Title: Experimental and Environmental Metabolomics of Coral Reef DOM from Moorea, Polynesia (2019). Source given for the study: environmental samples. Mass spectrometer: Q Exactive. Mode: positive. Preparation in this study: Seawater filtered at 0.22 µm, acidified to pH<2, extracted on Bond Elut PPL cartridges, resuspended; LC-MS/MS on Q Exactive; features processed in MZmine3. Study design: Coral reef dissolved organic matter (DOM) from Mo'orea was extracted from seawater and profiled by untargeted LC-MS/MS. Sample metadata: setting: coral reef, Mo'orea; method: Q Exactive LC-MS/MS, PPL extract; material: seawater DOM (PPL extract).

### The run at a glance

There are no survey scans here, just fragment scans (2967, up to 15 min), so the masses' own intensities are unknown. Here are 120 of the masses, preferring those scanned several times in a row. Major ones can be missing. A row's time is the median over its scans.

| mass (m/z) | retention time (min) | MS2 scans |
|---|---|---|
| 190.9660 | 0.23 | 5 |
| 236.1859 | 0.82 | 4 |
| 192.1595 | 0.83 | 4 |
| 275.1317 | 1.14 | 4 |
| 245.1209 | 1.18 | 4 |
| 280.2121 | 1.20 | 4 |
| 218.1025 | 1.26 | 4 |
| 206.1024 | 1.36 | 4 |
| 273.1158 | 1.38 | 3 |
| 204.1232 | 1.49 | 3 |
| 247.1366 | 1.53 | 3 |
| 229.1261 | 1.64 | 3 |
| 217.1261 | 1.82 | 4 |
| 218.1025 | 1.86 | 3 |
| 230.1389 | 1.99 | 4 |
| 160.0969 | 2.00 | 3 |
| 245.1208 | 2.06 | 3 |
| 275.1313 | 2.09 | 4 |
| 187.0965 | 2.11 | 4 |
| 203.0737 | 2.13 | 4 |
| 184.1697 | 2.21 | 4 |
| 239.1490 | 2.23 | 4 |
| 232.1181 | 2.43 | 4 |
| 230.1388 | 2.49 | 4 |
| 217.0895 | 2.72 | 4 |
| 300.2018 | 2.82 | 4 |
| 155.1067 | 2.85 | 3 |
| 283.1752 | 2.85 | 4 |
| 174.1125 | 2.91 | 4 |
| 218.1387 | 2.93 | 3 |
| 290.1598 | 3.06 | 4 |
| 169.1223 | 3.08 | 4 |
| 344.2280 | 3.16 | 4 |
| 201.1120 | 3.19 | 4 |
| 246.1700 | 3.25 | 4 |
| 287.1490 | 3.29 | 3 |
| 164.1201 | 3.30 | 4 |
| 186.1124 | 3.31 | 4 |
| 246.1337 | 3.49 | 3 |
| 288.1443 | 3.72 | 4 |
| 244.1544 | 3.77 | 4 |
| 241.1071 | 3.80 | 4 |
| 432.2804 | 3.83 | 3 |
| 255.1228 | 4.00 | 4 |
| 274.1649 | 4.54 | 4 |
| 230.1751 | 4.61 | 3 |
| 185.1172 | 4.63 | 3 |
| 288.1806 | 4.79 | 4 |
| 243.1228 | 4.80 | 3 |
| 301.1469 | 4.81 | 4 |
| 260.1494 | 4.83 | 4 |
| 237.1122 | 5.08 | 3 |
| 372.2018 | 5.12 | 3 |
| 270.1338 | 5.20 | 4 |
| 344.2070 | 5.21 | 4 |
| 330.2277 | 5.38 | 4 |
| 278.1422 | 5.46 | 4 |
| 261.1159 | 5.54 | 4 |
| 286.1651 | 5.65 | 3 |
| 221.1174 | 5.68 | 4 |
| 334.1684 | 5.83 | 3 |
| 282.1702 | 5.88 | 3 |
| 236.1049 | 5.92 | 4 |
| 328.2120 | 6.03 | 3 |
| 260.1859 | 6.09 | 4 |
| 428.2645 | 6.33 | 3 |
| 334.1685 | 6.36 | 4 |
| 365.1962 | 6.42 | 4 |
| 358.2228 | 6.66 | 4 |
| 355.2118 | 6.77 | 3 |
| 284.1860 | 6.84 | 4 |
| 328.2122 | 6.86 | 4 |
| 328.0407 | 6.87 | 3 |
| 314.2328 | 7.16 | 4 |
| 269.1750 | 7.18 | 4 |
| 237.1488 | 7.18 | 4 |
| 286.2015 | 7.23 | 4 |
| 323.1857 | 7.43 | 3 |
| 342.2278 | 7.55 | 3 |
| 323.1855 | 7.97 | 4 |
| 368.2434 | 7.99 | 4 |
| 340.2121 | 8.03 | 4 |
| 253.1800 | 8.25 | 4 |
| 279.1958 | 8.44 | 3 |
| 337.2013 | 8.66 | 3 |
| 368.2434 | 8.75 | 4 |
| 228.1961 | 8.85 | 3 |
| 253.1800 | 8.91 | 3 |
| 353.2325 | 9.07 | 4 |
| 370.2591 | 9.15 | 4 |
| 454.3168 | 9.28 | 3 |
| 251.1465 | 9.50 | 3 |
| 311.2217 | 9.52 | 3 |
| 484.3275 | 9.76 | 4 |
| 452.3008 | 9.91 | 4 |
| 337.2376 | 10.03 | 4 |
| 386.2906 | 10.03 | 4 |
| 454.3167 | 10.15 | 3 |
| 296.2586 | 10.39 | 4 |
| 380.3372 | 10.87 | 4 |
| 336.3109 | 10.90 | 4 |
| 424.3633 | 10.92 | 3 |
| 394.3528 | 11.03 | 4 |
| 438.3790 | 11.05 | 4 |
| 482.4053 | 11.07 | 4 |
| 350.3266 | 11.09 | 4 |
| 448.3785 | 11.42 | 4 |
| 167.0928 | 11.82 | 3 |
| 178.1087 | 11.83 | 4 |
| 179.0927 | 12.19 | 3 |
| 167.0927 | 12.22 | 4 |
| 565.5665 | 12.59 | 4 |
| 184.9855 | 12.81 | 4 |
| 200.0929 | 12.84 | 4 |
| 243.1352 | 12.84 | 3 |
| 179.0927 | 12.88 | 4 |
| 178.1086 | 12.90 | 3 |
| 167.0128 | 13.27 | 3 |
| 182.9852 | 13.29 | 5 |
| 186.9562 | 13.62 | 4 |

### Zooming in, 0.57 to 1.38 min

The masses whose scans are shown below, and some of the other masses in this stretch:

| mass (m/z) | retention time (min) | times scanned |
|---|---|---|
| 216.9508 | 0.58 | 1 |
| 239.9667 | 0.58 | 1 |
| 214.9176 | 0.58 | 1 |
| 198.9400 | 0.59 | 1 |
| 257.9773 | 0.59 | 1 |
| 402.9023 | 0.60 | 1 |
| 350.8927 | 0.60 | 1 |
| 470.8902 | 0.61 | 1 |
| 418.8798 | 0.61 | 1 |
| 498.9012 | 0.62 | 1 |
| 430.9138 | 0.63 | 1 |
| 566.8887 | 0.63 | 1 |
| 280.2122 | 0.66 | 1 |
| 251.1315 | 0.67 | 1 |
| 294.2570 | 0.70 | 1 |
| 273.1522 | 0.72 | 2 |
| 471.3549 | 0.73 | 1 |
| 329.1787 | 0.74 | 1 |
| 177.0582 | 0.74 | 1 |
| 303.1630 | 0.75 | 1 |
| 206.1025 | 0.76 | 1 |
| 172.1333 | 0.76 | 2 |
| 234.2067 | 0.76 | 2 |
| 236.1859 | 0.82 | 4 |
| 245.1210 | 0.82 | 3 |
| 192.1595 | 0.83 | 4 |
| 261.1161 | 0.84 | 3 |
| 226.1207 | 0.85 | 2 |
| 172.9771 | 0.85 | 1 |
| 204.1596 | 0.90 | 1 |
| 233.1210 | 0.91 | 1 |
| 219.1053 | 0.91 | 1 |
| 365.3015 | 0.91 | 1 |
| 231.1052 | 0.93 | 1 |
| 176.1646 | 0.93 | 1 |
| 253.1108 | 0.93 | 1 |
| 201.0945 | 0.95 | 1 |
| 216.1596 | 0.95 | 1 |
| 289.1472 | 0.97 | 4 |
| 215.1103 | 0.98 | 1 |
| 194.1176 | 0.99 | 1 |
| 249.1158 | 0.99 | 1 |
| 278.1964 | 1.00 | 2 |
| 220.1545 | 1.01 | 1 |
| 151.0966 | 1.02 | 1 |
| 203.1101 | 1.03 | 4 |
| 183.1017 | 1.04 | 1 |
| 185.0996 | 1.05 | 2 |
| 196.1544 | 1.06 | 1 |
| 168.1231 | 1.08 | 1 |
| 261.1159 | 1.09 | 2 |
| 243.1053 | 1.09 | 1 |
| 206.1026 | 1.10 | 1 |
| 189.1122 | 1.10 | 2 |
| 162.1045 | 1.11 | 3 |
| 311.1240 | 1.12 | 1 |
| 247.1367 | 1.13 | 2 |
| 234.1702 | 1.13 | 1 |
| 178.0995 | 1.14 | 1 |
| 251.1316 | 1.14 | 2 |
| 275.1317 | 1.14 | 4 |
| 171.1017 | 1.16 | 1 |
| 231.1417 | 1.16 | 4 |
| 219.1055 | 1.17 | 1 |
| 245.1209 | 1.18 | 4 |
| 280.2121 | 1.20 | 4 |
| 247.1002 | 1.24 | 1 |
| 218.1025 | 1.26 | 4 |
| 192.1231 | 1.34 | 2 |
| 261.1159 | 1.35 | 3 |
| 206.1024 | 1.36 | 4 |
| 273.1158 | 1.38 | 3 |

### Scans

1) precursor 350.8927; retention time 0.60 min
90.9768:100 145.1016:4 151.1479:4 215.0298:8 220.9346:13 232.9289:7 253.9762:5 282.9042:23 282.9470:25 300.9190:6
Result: Likely inorganic or metal-containing ion.

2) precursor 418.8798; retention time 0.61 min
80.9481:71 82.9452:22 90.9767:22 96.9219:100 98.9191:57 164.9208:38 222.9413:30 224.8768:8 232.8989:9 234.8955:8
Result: Likely inorganic or metal-containing ion.

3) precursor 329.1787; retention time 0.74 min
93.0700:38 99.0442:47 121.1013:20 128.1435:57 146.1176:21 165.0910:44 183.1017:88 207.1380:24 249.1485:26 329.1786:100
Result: The ion at 165.0910 would be the monomer if this is a proton-bound dimer. Small ions: 146.1176 C7H16NO2+, 128.1435 C8H18N+, 99.0442 C5H7O2+, 93.0700 C7H9+.

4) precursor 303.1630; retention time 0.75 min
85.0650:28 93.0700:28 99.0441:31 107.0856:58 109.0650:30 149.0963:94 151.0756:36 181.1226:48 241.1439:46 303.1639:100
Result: Candidate ion formulas, none certain: C15H27O4S+, score 0.59. Top candidate: [M+H]+ of C15H26O4S. Under C15H27O4S+: peaks explained: 241.1439 C13H21O4+, 181.1226 C11H17O2+, 151.0756 C9H11O2+, 109.0650 C7H9O+, 107.0856 C8H11+, 99.0441 C5H7O2+, 93.0700 C7H9+, 85.0650 C5H9O+.

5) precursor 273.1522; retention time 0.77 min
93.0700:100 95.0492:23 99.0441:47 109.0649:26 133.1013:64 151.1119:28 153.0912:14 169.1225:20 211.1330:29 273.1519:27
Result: Ion formula probably C14H25O3S+.
Fragment ions: m/z 93.0700 C7H9+ (C7H16O3S lost); m/z 95.0492 C6H7O+ (C8H18O2S lost); m/z 99.0441 C5H7O2+ (C9H18OS lost); m/z 109.0649 C7H9O+ (C7H16O2S lost); m/z 151.1119 C10H15O+ (C4H10O2S lost); m/z 153.0912 C9H13O2+ (C5H12OS lost); m/z 169.1225 C10H17O2+ (C4H8OS lost); m/z 211.1330 C12H19O3+ (C2H6S lost); m/z 273.1519 C14H25O3S+ (precursor)

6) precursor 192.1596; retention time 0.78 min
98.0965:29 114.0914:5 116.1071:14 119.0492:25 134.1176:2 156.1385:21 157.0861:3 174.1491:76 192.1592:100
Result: [M+H]+, C9H21NO3, CC(O)CN(CC(C)O)CC(C)O, Triisopropanolamine [level 2].
Fragment ions: m/z 98.0965 C6H12N+; m/z 114.0914 C6H12NO+; m/z 116.1071 C6H14NO+ (C3H8O2 lost); m/z 156.1385 C9H18NO+ (2 H2O lost); m/z 174.1491 C9H20NO2+ (H2O lost); m/z 192.1592 C9H22NO3+ (precursor)

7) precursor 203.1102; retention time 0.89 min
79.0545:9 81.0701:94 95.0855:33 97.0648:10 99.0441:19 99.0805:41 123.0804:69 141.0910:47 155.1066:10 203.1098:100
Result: Composition C10H19O2S+; not identified further.
Fragment ions: m/z 79.0545 C6H7+; m/z 81.0701 C6H9+ (C4H10O2S lost); m/z 95.0855 C7H11+ (C3H8O2S lost); m/z 97.0648 C6H9O+ (C4H10OS lost); m/z 99.0441 C5H7O2+ (C5H12S lost); m/z 99.0805 C6H11O+ (C4H8OS lost); m/z 141.0910 C8H13O2+ (C2H6S lost); m/z 155.1066 C9H15O2+ (CH4S lost); m/z 203.1098 C10H19O2S+ (precursor)

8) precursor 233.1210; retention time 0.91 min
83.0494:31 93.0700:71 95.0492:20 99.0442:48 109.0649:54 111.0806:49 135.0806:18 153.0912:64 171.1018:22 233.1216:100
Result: Candidate ion formulas, none certain: C11H21O3S+, score 0.77. Under C11H21O3S+: assigned ions: 171.1018 C9H15O3+, 153.0912 C9H13O2+, 111.0806 C7H11O+, 109.0649 C7H9O+, 99.0442 C5H7O2+, 95.0492 C6H7O+, 93.0700 C7H9+, 83.0494 C5H7O+.

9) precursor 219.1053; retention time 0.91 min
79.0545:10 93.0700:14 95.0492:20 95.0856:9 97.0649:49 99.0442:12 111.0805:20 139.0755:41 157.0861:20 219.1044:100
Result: Composition C10H19O3S+; not identified further. Another ion of the same compound would help confirm this.
Fragment ions: m/z 79.0545 C6H7+; m/z 93.0700 C7H9+; m/z 95.0492 C6H7O+; m/z 95.0856 C7H11+ (C3H8O3S lost); m/z 97.0649 C6H9O+ (C4H10O2S lost); m/z 99.0442 C5H7O2+ (C5H12OS lost); m/z 111.0805 C7H11O+ (C3H8O2S lost); m/z 139.0755 C8H11O2+; m/z 157.0861 C8H13O3+ (C2H6S lost); m/z 219.1044 C10H19O3S+ (precursor)

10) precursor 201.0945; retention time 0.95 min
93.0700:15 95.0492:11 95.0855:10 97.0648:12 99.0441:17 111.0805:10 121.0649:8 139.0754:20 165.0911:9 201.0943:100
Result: Composition C10H17O2S+; not identified further. A better scan would help confirm this.
Fragment ions: m/z 93.0700 C7H9+ (C3H8O2S lost); m/z 95.0492 C6H7O+ (C4H10OS lost); m/z 95.0855 C7H11+ (C3H6O2S lost); m/z 97.0648 C6H9O+ (C4H8OS lost); m/z 99.0441 C5H7O2+ (C5H10S lost); m/z 111.0805 C7H11O+ (C3H6OS lost); m/z 121.0649 C8H9O+; m/z 139.0754 C8H11O2+ (C2H6S lost); m/z 165.0911 C10H13O2+; m/z 201.0943 C10H17O2S+ (precursor)

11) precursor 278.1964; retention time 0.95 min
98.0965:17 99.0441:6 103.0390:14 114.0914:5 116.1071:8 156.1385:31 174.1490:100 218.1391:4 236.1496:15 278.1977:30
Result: Composition C13H28NO5+; not identified further.
Fragment ions: m/z 98.0965 C6H12N+ (C7H16O5 lost); m/z 99.0441 C5H7O2+; m/z 103.0390 C4H7O3+ (C9H21NO2 lost); m/z 114.0914 C6H12NO+ (C7H16O4 lost); m/z 116.1071 C6H14NO+ (C7H14O4 lost); m/z 156.1385 C9H18NO+ (C4H10O4 lost); m/z 174.1490 C9H20NO2+ (C4H8O3 lost); m/z 236.1496 C10H22NO5+ (C3H6 lost); m/z 278.1977 C13H28NO5+ (precursor)

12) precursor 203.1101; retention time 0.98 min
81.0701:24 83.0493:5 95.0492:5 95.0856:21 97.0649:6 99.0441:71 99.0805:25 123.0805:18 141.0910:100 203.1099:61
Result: Ion formula probably C10H19O2S+.
Fragment ions: m/z 81.0701 C6H9+ (C4H10O2S lost); m/z 83.0493 C5H7O+ (C5H12OS lost); m/z 95.0492 C6H7O+; m/z 95.0856 C7H11+ (C3H8O2S lost); m/z 97.0649 C6H9O+ (C4H10OS lost); m/z 99.0441 C5H7O2+ (C5H12S lost); m/z 99.0805 C6H11O+ (C4H8OS lost); m/z 141.0910 C8H13O2+ (C2H6S lost); m/z 203.1099 C10H19O2S+ (precursor)

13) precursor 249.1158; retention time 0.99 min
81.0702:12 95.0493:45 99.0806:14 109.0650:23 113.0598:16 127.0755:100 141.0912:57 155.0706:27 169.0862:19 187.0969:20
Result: Candidate ion formulas, none certain: C11H21O4S+, score 0.84. Top candidate: [M+H]+ of C11H20O4S. Under C11H21O4S+: fragments: 187.0969 C9H15O4+, 169.0862 C9H13O3+, 155.0706 C8H11O3+, 141.0912 C8H13O2+, 127.0755 C7H11O2+, 113.0598 C6H9O2+, 109.0650 C7H9O+, 99.0806 C6H11O+, 95.0493 C6H7O+, 81.0702 C6H9+.

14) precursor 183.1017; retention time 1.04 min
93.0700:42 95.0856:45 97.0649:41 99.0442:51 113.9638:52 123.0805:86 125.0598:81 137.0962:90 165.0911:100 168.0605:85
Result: Composition C10H15O3+; not identified further.
Fragment ions: m/z 93.0700 C7H9+ (C3H6O3 lost); m/z 95.0856 C7H11+ (C3H4O3 lost); m/z 97.0649 C6H9O+ (C4H6O2 lost); m/z 99.0442 C5H7O2+ (C5H8O lost); m/z 125.0598 C7H9O2+ (C3H6O lost); m/z 137.0962 C9H13O+ (CH2O2 lost); m/z 165.0911 C10H13O2+ (H2O lost)

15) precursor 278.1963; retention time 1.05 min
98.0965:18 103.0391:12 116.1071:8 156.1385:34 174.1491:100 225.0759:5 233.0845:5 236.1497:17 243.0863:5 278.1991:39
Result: Composition C13H28NO5+; not identified further.
Fragment ions: m/z 98.0965 C6H12N+ (C7H16O5 lost); m/z 103.0391 C4H7O3+ (C9H21NO2 lost); m/z 116.1071 C6H14NO+ (C7H14O4 lost); m/z 156.1385 C9H18NO+ (C4H10O4 lost); m/z 174.1491 C9H20NO2+ (C4H8O3 lost); m/z 236.1497 C10H22NO5+ (C3H6 lost); m/z 278.1991 C13H28NO5+ (precursor)

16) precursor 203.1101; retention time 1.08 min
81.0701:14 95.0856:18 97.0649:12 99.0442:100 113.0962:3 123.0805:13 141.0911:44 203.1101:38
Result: Ion formula probably C10H19O2S+.
Fragment ions: m/z 81.0701 C6H9+ (C4H10O2S lost); m/z 95.0856 C7H11+ (C3H8O2S lost); m/z 97.0649 C6H9O+ (C4H10OS lost); m/z 99.0442 C5H7O2+ (C5H12S lost); m/z 141.0911 C8H13O2+ (C2H6S lost); m/z 203.1101 C10H19O2S+ (precursor)

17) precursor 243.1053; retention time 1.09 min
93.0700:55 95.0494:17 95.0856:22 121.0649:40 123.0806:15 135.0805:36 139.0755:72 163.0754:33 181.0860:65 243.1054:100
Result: Ion formula probably C12H19O3S+.
Candidates for C12H18O3S [M+H]+, with the chance of each: CCSC(=O)CC1C(=O)OC(C)(C)C2CC12 0.18; not listed 0.82
Fragment ions: m/z 93.0700 C7H9+ (C5H10O3S lost); m/z 95.0494 C6H7O+ (C6H12O2S lost); m/z 95.0856 C7H11+ (C5H8O3S lost); m/z 121.0649 C8H9O+ (C4H10O2S lost); m/z 139.0755 C8H11O2+ (C4H8OS lost); m/z 163.0754 C10H11O2+; m/z 181.0860 C10H13O3+ (C2H6S lost); m/z 243.1054 C12H19O3S+ (precursor)

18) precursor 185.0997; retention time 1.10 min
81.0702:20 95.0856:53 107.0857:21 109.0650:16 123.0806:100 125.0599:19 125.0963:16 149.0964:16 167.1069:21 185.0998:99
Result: Composition C10H17OS+; not identified further.
Fragment ions: m/z 81.0702 C6H9+ (C4H8OS lost); m/z 95.0856 C7H11+ (C3H6OS lost); m/z 107.0857 C8H11+ (C2H6OS lost); m/z 109.0650 C7H9O+ (C3H8S lost); m/z 125.0963 C8H13O+ (C2H4S lost); m/z 185.0998 C10H17OS+ (precursor)

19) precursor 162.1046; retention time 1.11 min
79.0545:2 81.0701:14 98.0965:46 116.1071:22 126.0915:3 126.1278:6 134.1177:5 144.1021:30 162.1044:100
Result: C8H17ClN+; most likely C8H16ClN as [M+H]+. No structure assigned.
Fragment ions: m/z 81.0701 C6H9+; m/z 98.0965 C6H12N+ (C2H5Cl lost); m/z 126.1278 C8H16N+ (HCl lost); m/z 162.1044 C8H17ClN+ (precursor)

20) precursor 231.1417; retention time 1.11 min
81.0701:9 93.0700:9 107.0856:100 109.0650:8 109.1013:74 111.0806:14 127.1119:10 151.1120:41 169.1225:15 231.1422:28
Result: Ion formula probably C12H23O2S+. A better scan would help confirm this.
Fragment ions: m/z 81.0701 C6H9+ (C6H14O2S lost); m/z 93.0700 C7H9+; m/z 107.0856 C8H11+; m/z 109.0650 C7H9O+; m/z 109.1013 C8H13+ (C4H10O2S lost); m/z 111.0806 C7H11O+ (C5H12OS lost); m/z 127.1119 C8H15O+ (C4H8OS lost); m/z 151.1120 C10H15O+; m/z 169.1225 C10H17O2+ (C2H6S lost); m/z 231.1422 C12H23O2S+ (precursor)

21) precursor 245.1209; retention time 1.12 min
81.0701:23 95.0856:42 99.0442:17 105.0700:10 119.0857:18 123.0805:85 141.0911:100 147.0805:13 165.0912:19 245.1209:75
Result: Candidate ion formulas, none certain: C12H21O3S+, score 0.88. Under C12H21O3S+: assigned ions: 165.0912 C10H13O2+, 147.0805 C10H11O+, 141.0911 C8H13O2+, 119.0857 C9H11+, 105.0700 C8H9+, 99.0442 C5H7O2+, 95.0856 C7H11+, 81.0701 C6H9+.

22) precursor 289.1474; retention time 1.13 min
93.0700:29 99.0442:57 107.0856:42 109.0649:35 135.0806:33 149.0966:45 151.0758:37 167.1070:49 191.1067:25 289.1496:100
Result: Candidate ion formulas, none certain: C14H25O4S+, score 0.82. Top candidate: [M+H]+ of C14H24O4S. Under C14H25O4S+: fragment formulas: 191.1067 C12H15O2+, 167.1070 C10H15O2+, 151.0758 C9H11O2+, 109.0649 C7H9O+, 107.0856 C8H11+, 99.0442 C5H7O2+, 93.0700 C7H9+.

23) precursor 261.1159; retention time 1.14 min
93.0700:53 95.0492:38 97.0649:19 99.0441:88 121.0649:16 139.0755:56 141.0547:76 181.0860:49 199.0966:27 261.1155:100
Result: Candidate ion formulas, none certain: C12H21O4S+, score 0.85. Under C12H21O4S+: fragment formulas: 199.0966 C10H15O4+, 181.0860 C10H13O3+, 141.0547 C7H9O3+, 139.0755 C8H11O2+, 121.0649 C8H9O+, 99.0441 C5H7O2+, 97.0649 C6H9O+, 95.0492 C6H7O+, 93.0700 C7H9+.

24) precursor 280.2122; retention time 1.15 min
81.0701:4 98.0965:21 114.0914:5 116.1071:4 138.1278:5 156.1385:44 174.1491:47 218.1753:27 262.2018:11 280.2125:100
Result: C13H30NO5+; most likely C13H29NO5 as [M+H]+. No structure assigned.
Fragment ions: m/z 81.0701 C6H9+; m/z 98.0965 C6H12N+; m/z 114.0914 C6H12NO+; m/z 116.1071 C6H14NO+ (C7H16O4 lost); m/z 138.1278 C9H16N+; m/z 174.1491 C9H20NO2+ (C4H10O3 lost); m/z 218.1753 C11H24NO3+ (C2H6O2 lost); m/z 262.2018 C13H28NO4+ (H2O lost); m/z 280.2125 C13H30NO5+ (precursor)

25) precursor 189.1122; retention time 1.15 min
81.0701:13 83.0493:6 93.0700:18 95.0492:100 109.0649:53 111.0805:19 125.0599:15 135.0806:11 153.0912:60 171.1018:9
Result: C9H17O4+; most likely C9H16O4 as [M+H]+. No structure assigned.
Fragment ions: m/z 81.0701 C6H9+ (C3H8O4 lost); m/z 83.0493 C5H7O+ (C4H10O3 lost); m/z 93.0700 C7H9+; m/z 95.0492 C6H7O+; m/z 109.0649 C7H9O+; m/z 111.0805 C7H11O+ (C2H6O3 lost); m/z 125.0599 C7H9O2+; m/z 153.0912 C9H13O2+ (2 H2O lost); m/z 171.1018 C9H15O3+ (H2O lost)

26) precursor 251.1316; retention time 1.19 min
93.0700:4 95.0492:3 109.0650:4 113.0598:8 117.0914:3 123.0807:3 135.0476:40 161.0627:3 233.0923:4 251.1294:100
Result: Small ions: 117.0914 C6H13O2+, 93.0700 C7H9+. Candidate ion formulas, none certain: C11H23O4S+, score 0.21.

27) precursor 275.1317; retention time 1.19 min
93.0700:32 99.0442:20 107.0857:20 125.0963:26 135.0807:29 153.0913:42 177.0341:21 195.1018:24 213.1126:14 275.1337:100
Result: Candidate ion formulas, none certain: C13H23O4S+, score 0.73. Top candidate: [M+H]+ of C13H22O4S. Under C13H23O4S+: assigned product ions: 213.1126 C11H17O4+, 195.1018 C11H15O3+, 153.0913 C9H13O2+, 125.0963 C8H13O+, 107.0857 C8H11+, 99.0442 C5H7O2+, 93.0700 C7H9+.

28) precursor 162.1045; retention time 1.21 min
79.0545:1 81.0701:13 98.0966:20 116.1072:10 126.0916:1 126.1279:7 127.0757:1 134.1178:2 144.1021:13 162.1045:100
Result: C8H17ClN+; most likely C8H16ClN as [M+H]+. No structure assigned.
Fragment ions: m/z 81.0701 C6H9+; m/z 98.0966 C6H12N+ (C2H5Cl lost); m/z 126.1279 C8H16N+ (HCl lost); m/z 162.1045 C8H17ClN+ (precursor)

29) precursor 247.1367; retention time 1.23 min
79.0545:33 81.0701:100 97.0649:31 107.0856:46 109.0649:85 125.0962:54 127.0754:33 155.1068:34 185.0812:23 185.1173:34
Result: Small ions: 155.1068 C9H15O2+, 127.0754 C7H11O2+, 125.0962 C8H13O+, 97.0649 C6H9O+, 81.0701 C6H9+. Candidate ion formulas, none certain: C12H23O3S+, score 0.42.

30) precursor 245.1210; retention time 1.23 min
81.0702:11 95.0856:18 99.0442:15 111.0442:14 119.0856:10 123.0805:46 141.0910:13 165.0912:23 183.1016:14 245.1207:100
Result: Candidate ion formulas, none certain: C12H21O3S+, score 0.68. Under C12H21O3S+: fragment formulas: 183.1016 C10H15O3+, 165.0912 C10H13O2+, 141.0910 C8H13O2+, 119.0856 C9H11+, 111.0442 C6H7O2+, 99.0442 C5H7O2+, 95.0856 C7H11+, 81.0702 C6H9+.

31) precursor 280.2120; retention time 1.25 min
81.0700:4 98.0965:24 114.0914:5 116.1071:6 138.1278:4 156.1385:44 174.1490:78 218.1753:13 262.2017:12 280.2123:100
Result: C13H30NO5+; most likely C13H29NO5 as [M+H]+. No structure assigned.
Fragment ions: m/z 81.0700 C6H9+; m/z 98.0965 C6H12N+; m/z 114.0914 C6H12NO+; m/z 116.1071 C6H14NO+ (C7H16O4 lost); m/z 138.1278 C9H16N+; m/z 174.1490 C9H20NO2+ (C4H10O3 lost); m/z 218.1753 C11H24NO3+ (C2H6O2 lost); m/z 262.2017 C13H28NO4+ (H2O lost); m/z 280.2123 C13H30NO5+ (precursor)

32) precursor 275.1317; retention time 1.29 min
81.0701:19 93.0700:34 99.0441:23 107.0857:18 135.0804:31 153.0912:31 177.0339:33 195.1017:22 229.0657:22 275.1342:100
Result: Small ions: 153.0912 C9H13O2+, 107.0857 C8H11+, 99.0441 C5H7O2+, 93.0700 C7H9+, 81.0701 C6H9+.

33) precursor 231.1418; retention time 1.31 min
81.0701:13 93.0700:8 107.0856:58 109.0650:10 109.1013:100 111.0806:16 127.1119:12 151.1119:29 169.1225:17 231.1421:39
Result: Ion formula probably C12H23O2S+. This spectrum alone may not be enough to confirm it.
Fragment ions: m/z 81.0701 C6H9+ (C6H14O2S lost); m/z 93.0700 C7H9+; m/z 107.0856 C8H11+; m/z 109.0650 C7H9O+; m/z 109.1013 C8H13+ (C4H10O2S lost); m/z 111.0806 C7H11O+ (C5H12OS lost); m/z 127.1119 C8H15O+ (C4H8OS lost); m/z 151.1119 C10H15O+; m/z 169.1225 C10H17O2+ (C2H6S lost); m/z 231.1421 C12H23O2S+ (precursor)

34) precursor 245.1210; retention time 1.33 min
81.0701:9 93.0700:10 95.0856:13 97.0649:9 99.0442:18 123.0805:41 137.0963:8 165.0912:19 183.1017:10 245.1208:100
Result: Small ions: 137.0963 C9H13O+, 99.0442 C5H7O2+, 97.0649 C6H9O+, 95.0856 C7H11+, 93.0700 C7H9+, 81.0701 C6H9+.

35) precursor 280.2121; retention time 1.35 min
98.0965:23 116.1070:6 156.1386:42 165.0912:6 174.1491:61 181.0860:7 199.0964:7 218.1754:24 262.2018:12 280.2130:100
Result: C13H30NO5+; most likely C13H29NO5 as [M+H]+. No structure assigned.
Fragment ions: m/z 98.0965 C6H12N+; m/z 116.1070 C6H14NO+ (C7H16O4 lost); m/z 174.1491 C9H20NO2+ (C4H10O3 lost); m/z 218.1754 C11H24NO3+ (C2H6O2 lost); m/z 262.2018 C13H28NO4+ (H2O lost); m/z 280.2130 C13H30NO5+ (precursor)

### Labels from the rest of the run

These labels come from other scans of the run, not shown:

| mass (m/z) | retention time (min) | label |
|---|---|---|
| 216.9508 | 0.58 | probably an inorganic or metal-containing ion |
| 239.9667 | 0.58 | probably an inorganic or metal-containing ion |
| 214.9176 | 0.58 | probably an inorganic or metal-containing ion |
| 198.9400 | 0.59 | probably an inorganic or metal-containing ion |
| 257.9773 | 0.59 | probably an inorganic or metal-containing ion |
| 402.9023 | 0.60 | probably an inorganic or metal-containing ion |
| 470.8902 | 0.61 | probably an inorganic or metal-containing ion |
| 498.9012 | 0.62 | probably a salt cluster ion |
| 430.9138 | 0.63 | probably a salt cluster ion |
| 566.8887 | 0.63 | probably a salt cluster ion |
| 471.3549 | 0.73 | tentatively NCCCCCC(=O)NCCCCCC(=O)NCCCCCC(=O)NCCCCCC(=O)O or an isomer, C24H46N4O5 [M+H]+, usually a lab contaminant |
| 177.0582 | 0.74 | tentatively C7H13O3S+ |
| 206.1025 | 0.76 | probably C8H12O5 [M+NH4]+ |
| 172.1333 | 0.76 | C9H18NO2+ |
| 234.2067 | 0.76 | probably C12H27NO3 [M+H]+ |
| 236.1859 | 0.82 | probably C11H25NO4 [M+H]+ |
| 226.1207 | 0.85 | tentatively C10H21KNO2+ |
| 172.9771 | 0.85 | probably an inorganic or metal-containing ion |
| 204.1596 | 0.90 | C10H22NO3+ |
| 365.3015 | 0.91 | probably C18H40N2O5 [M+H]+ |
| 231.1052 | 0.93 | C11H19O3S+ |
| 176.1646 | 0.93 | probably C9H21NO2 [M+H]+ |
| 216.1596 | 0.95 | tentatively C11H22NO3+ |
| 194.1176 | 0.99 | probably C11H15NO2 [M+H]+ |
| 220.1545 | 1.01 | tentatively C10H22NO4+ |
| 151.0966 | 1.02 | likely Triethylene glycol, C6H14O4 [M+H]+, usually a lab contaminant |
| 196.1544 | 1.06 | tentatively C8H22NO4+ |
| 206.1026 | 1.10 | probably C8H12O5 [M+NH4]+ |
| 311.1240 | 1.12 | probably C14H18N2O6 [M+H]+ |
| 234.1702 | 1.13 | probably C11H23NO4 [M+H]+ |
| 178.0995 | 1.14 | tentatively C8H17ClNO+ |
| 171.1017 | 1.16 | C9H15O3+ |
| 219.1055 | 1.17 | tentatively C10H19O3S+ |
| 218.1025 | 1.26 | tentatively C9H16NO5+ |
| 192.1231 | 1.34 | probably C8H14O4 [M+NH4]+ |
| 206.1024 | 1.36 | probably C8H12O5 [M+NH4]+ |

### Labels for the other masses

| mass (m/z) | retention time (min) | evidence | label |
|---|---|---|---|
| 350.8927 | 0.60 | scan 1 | probably an inorganic or metal-containing ion |
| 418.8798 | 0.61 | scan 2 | probably an inorganic or metal-containing ion |
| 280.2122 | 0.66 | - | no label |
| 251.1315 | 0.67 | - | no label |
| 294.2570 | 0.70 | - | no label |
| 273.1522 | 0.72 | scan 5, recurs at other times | tentatively C14H25O3S+ (perhaps background, or a peak's tail) |
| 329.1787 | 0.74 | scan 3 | no label |
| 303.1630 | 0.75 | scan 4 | no label |
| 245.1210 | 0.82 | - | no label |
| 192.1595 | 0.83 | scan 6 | putatively Triisopropanolamine, C9H21NO3 [M+H]+, usually a lab contaminant |
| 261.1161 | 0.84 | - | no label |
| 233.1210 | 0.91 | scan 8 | no label |
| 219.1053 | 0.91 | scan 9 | probably C10H19O3S+ |
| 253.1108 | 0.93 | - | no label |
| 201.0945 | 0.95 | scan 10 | probably C10H17O2S+ |
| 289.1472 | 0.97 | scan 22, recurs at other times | no label (perhaps background, or a peak's tail) |
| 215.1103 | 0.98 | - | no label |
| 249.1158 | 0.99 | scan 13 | no label |
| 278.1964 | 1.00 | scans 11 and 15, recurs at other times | C13H28NO5+ (perhaps background, or a peak's tail) |
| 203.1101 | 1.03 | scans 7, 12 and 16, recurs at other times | C10H19O2S+ (perhaps background, or a peak's tail) |
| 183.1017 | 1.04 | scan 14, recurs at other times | C10H15O3+ (perhaps background, or a peak's tail) |
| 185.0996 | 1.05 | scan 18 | C10H17OS+ |
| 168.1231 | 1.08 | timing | probably [M+NH4]+ of the molecule that gives 151.0966 (likely Triethylene glycol), usually a lab contaminant |
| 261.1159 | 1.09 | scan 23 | no label |
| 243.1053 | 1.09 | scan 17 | tentatively C12H19O3S+ |
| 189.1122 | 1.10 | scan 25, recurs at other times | probably C9H16O4 [M+H]+ (perhaps background, or a peak's tail) |
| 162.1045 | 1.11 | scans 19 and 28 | probably C8H16ClN [M+H]+ |
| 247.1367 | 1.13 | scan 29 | no label |
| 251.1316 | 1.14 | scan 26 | no label |
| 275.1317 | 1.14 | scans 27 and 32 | no label |
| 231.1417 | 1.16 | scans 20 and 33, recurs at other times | tentatively C12H23O2S+ (perhaps background, or a peak's tail) |
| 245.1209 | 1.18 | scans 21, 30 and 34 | no label |
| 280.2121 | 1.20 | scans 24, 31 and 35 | probably C13H29NO5 [M+H]+ |
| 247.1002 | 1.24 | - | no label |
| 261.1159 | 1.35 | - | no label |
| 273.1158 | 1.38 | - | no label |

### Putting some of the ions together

- At 1.02 min, 2 masses probably come from one molecule, likely Triethylene glycol (C6H14O4), usually a lab contaminant: 151.0966 [M+H]+ and 168.1231 [M+NH4]+.